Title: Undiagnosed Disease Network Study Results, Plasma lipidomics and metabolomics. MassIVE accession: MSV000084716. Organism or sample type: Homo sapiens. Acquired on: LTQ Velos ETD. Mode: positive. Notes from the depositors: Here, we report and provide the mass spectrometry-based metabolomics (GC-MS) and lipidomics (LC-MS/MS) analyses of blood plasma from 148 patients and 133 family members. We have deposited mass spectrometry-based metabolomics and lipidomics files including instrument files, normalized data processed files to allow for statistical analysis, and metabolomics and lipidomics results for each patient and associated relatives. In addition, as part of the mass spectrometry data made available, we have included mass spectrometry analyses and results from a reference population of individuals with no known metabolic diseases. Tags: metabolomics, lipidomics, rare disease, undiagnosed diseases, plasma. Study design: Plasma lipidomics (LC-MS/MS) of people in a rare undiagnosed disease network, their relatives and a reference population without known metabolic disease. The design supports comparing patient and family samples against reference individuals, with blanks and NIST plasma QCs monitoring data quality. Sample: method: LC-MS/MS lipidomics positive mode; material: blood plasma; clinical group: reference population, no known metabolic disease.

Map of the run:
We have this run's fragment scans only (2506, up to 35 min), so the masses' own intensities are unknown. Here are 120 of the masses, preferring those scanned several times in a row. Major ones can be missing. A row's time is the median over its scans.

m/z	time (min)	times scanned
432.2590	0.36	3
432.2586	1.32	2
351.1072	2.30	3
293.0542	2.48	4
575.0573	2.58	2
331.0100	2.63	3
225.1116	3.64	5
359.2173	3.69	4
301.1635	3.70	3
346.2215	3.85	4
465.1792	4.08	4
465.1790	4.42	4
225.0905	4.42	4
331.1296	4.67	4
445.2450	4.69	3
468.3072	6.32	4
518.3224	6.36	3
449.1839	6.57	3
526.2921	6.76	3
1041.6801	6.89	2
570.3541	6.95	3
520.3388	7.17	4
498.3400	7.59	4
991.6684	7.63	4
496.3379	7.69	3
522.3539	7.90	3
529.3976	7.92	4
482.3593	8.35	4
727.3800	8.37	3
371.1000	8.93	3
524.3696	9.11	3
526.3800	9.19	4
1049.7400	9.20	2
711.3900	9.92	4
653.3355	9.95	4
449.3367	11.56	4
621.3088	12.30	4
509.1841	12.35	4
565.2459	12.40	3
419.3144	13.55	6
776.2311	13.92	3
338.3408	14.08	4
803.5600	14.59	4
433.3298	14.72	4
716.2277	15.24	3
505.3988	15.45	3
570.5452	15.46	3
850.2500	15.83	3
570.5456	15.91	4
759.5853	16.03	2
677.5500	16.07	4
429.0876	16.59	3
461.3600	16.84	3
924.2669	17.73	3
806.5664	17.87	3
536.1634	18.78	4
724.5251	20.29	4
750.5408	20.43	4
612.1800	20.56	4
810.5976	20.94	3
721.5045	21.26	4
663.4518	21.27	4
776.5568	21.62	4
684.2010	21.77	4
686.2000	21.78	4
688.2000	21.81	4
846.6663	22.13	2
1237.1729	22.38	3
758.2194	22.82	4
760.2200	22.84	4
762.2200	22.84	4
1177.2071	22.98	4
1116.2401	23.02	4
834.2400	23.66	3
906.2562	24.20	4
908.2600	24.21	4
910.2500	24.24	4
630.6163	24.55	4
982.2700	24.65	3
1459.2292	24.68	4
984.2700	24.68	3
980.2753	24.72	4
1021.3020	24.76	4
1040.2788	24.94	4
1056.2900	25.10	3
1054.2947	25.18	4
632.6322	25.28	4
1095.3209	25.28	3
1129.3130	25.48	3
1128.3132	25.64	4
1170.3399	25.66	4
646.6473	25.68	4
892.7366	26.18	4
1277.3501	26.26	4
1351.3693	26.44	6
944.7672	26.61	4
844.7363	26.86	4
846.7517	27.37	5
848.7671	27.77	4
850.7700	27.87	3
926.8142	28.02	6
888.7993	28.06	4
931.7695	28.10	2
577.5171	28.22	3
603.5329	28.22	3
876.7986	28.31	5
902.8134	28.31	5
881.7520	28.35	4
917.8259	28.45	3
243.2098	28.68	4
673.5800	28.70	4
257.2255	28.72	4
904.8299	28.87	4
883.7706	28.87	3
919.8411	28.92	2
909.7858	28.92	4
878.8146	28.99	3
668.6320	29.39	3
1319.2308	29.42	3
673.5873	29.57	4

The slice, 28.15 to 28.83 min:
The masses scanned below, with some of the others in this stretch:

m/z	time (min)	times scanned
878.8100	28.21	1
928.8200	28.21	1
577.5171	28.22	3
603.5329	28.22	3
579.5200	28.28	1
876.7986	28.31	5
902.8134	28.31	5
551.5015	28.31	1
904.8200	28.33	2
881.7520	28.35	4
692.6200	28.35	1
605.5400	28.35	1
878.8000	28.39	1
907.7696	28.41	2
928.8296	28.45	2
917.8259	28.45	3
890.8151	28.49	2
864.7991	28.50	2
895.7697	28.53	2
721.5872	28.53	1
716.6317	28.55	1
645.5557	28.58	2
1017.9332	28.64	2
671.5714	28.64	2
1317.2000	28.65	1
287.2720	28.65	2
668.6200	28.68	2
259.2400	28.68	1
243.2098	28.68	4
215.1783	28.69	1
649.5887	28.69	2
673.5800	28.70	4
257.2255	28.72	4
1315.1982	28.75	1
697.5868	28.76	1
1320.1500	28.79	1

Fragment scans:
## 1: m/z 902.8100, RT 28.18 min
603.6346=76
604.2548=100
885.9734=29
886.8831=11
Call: Composition C57H108NO6+; not identified further. A better scan would help confirm this. Much of the strong signal is not assigned to this ion.

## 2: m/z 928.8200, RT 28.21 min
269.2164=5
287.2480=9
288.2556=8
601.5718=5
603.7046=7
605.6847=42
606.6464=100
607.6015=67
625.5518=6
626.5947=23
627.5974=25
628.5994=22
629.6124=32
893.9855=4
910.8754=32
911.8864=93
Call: Best ion formula, uncertain: C59H108NO6+. The selected precursor is its M+2 isotope peak.

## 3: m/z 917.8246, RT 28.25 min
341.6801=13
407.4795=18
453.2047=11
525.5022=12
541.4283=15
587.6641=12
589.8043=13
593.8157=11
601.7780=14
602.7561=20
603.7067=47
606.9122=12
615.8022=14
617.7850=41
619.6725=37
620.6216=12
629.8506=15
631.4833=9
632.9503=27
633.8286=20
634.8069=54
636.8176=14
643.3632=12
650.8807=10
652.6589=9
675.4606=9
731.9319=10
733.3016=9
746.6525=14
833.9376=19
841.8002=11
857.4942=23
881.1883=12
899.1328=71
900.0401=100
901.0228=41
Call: Best ion formula, uncertain: C57H109N2O6+. This ion alone may not settle the call.

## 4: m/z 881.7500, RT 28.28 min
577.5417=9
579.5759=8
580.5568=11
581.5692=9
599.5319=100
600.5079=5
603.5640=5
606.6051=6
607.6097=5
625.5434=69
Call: Composition C55H102NaO6+; not identified further. A better scan would help confirm this.

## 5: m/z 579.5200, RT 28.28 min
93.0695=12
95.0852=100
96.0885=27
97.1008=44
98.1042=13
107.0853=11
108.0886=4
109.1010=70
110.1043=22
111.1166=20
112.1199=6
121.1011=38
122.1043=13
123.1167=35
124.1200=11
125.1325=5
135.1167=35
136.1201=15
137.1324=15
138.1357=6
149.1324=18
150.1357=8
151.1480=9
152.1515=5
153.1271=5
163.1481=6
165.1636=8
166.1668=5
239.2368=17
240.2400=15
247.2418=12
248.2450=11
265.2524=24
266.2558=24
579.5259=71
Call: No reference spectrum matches. Formula: undetermined. Fragments with one fitting formula: 165.1636 C12H21+, 163.1481 C12H19+, 151.1480 C11H19+, 149.1324 C11H17+, 137.1324 C10H17+, 135.1167 C10H15+, 123.1167 C9H15+, 121.1011 C9H13+, 111.1166 C8H15+, 109.1010 C8H13+, 107.0853 C8H11+, 97.1008 C7H13+, 95.0852 C7H11+, 93.0695 C7H9+.

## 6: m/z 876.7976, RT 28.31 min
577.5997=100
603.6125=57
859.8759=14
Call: Best ion formula, uncertain: C55H106NO6+. A better scan would help confirm this.

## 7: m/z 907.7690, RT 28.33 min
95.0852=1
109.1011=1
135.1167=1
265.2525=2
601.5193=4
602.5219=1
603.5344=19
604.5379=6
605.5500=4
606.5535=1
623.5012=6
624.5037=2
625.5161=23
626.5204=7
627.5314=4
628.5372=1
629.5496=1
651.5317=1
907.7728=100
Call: C57H104NaO6+; most likely C57H104O6 as [M+Na]+. No structure assigned. Class: Glycerolipids.
Peaks: 95.0852 C7H11+ | 109.1011 C8H13+ | 135.1167 C10H15+ | 265.2525 C18H33O+ | 601.5193 C39H69O4+ | 603.5344 C39H71O4+ | 605.5500 C39H73O4+ | 623.5012 C39H68NaO4+ | 629.5496 C41H73O4+ | 651.5317 C41H72NaO4+ | 907.7728 C57H104NaO6+ (precursor)

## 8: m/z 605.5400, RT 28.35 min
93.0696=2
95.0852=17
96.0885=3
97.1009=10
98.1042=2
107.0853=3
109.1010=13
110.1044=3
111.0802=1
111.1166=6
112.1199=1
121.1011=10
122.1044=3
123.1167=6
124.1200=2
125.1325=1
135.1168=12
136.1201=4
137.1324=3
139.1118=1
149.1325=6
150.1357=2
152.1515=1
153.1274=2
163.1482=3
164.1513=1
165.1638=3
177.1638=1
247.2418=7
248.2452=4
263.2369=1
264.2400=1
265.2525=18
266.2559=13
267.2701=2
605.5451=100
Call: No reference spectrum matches. Formula: undetermined. Fragments with one fitting formula: 165.1638 C12H21+, 163.1482 C12H19+, 153.1274 C10H17O+, 149.1325 C11H17+, 139.1118 C9H15O+, 137.1324 C10H17+, 135.1168 C10H15+, 125.1325 C9H17+, 123.1167 C9H15+, 121.1011 C9H13+, 111.1166 C8H15+, 111.0802 C7H11O+, 109.1010 C8H13+, 107.0853 C8H11+, 97.1009 C7H13+, 95.0852 C7H11+, 93.0696 C7H9+.

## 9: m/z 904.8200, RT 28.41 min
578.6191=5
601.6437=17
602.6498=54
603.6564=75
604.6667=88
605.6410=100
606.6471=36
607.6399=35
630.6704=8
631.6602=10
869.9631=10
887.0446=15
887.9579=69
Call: Composition C57H108NO6+; not identified further. The selected precursor is its M+2 isotope peak.

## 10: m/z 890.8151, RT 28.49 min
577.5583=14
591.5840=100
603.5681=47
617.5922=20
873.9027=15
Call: Composition C56H108NO6+; not identified further. A better scan would help confirm this.

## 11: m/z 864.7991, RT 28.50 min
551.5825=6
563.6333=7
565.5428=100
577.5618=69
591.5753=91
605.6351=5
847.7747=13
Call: Best ion formula, uncertain: C54H106NO6+.

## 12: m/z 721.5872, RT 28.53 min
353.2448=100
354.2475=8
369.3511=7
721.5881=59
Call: A weak lead: CE 22:5, C49H78O2, [M+Na]+.
Peaks: 353.2448 C22H34NaO2+ | 369.3511 C27H45+ | 721.5881 C49H78NaO2+ (precursor)

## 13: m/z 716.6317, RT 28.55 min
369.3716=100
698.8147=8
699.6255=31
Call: Elutes with scan 12, and the two masses fit one molecule, C49H78O2, as [M+Na]+ there and [M+NH4]+ here. Probably CE 22:5, C49H78O2, as [M+NH4]+. A better scan would help confirm this.
Peaks: 369.3716 C24H49O2+

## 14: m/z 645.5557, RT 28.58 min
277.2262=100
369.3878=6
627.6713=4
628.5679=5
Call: Best ion formula, uncertain: C43H74NaO2+. This ion alone may not settle the call. Much of the strong signal is not assigned to this ion.

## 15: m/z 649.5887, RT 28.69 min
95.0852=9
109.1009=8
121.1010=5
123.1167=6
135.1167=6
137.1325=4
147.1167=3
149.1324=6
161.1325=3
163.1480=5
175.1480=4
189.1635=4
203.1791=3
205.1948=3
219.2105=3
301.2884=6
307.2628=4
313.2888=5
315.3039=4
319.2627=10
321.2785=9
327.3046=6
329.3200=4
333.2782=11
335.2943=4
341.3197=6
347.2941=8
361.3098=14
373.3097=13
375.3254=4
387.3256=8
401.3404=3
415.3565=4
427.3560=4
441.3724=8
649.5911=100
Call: A weak lead: CE 18:2, C45H76O2, [M+H]+.
Peaks: 95.0852 C7H11+ | 109.1009 C8H13+ | 121.1010 C9H13+ | 123.1167 C9H15+ | 135.1167 C10H15+ | 137.1325 C10H17+ | 147.1167 C11H15+ | 149.1324 C11H17+ | 161.1325 C12H17+ | 163.1480 C12H19+ | 175.1480 C13H19+ | 189.1635 C14H21+ | 203.1791 C15H23+ | 205.1948 C15H25+ | 219.2105 C16H27+ | 301.2884 C22H37+ | 307.2628 C20H35O2+ | 313.2888 C23H37+ | 315.3039 C23H39+ | 319.2627 C21H35O2+ | 321.2785 C21H37O2+ | 327.3046 C24H39+ | 329.3200 C24H41+ | 333.2782 C22H37O2+ | 335.2943 C22H39O2+ | 341.3197 C25H41+ | 347.2941 C23H39O2+ | 361.3098 C24H41O2+ | 373.3097 C25H41O2+ | 375.3254 C25H43O2+ | 387.3256 C26H43O2+ | 401.3404 C27H45O2+ | 415.3565 C28H47O2+ | 427.3560 C29H47O2+ | 441.3724 C30H49O2+ | 649.5911 C45H77O2+ (precursor)

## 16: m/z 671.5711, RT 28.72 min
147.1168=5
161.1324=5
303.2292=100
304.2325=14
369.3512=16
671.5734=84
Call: Elutes with scan 15, and the two masses fit one molecule, C45H76O2, as [M+H]+ there and [M+Na]+ here. A weak lead: CE 18:2, C45H76O2, [M+Na]+.
Peaks: 147.1168 C11H15+ | 161.1324 C12H17+ | 303.2292 C18H32NaO2+ | 369.3512 C27H45+ | 671.5734 C45H76NaO2+ (precursor)

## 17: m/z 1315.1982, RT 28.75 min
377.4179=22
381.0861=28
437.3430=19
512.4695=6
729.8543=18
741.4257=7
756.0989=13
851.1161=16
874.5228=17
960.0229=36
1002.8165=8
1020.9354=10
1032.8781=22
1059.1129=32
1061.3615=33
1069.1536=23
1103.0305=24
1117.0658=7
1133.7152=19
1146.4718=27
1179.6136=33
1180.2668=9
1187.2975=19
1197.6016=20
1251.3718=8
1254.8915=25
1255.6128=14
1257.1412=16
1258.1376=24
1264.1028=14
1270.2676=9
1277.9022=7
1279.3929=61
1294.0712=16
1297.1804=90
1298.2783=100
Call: Composition C90H156NO4+; not identified further. This ion alone may not settle the call.

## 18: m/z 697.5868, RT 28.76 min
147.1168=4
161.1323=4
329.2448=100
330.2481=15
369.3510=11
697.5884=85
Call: C47H78NaO2+; most likely C47H78O2 as [M+Na]+. No structure assigned. Class: Steroids and steroid derivatives.
Peaks: 147.1168 C11H15+ | 161.1323 C12H17+ | 329.2448 C20H34NaO2+ | 369.3510 C27H45+ | 697.5884 C47H78NaO2+ (precursor)

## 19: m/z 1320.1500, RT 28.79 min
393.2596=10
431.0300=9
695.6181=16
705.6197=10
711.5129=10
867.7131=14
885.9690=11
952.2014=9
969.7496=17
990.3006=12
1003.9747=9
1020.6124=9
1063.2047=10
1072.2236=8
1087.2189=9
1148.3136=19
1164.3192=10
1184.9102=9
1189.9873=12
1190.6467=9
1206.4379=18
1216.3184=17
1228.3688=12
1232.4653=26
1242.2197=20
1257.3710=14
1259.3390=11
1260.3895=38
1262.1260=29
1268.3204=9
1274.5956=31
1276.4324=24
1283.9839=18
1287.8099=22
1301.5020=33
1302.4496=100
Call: Best ion formula, uncertain: C90H152NaO4+. This ion alone may not settle the call.

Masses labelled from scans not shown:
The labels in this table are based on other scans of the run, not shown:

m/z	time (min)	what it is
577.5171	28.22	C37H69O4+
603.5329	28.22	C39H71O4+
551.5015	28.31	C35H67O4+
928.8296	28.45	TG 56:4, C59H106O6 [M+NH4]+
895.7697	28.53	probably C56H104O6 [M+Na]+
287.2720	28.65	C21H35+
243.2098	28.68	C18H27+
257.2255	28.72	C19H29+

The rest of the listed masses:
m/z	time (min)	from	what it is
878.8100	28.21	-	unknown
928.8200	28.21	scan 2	perhaps an isotope peak of C59H108NO6+
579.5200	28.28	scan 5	unknown
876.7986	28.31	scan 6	tentatively C55H106NO6+
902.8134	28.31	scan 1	probably C57H108NO6+ (the spectrum may be mixed)
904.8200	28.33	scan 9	perhaps an isotope peak of C57H108NO6+
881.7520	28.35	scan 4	probably C55H102NaO6+
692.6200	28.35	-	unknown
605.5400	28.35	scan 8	unknown
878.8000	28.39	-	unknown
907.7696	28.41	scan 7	probably C57H104O6 [M+Na]+
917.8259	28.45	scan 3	tentatively C57H109N2O6+
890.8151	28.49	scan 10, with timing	probably [M+NH4]+ of the molecule that gives 895.7697 (C56H104O6)
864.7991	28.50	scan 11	tentatively C54H106NO6+
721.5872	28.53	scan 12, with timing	probably [M+Na]+ of the molecule that gives 716.6317 (likely CE 22:5)
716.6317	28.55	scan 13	likely CE 22:5, C49H78O2 [M+NH4]+
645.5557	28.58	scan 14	tentatively C43H74NaO2+ (the spectrum may be mixed)
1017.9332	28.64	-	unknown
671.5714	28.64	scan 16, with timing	probably [M+Na]+ of the molecule that gives 649.5887 (tentatively CE 18:2)
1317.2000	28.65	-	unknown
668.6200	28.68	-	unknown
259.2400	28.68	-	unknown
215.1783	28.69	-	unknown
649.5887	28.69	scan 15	tentatively CE 18:2, C45H76O2 [M+H]+
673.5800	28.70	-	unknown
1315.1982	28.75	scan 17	probably C90H156NO4+
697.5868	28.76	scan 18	probably C47H78O2 [M+Na]+
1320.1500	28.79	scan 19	tentatively C90H152NaO4+

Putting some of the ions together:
- At 28.53 min, 2 masses probably come from one molecule, C56H104O6: 895.7697 [M+Na]+ and 890.8151 [M+NH4]+.
- At 28.55 min, 2 masses probably come from one molecule, likely CE 22:5 (C49H78O2): 716.6317 [M+NH4]+ and 721.5872 [M+Na]+.
- At 28.69 min, 2 masses probably come from one molecule, tentatively CE 18:2 (C45H76O2): 649.5887 [M+H]+ and 671.5714 [M+Na]+.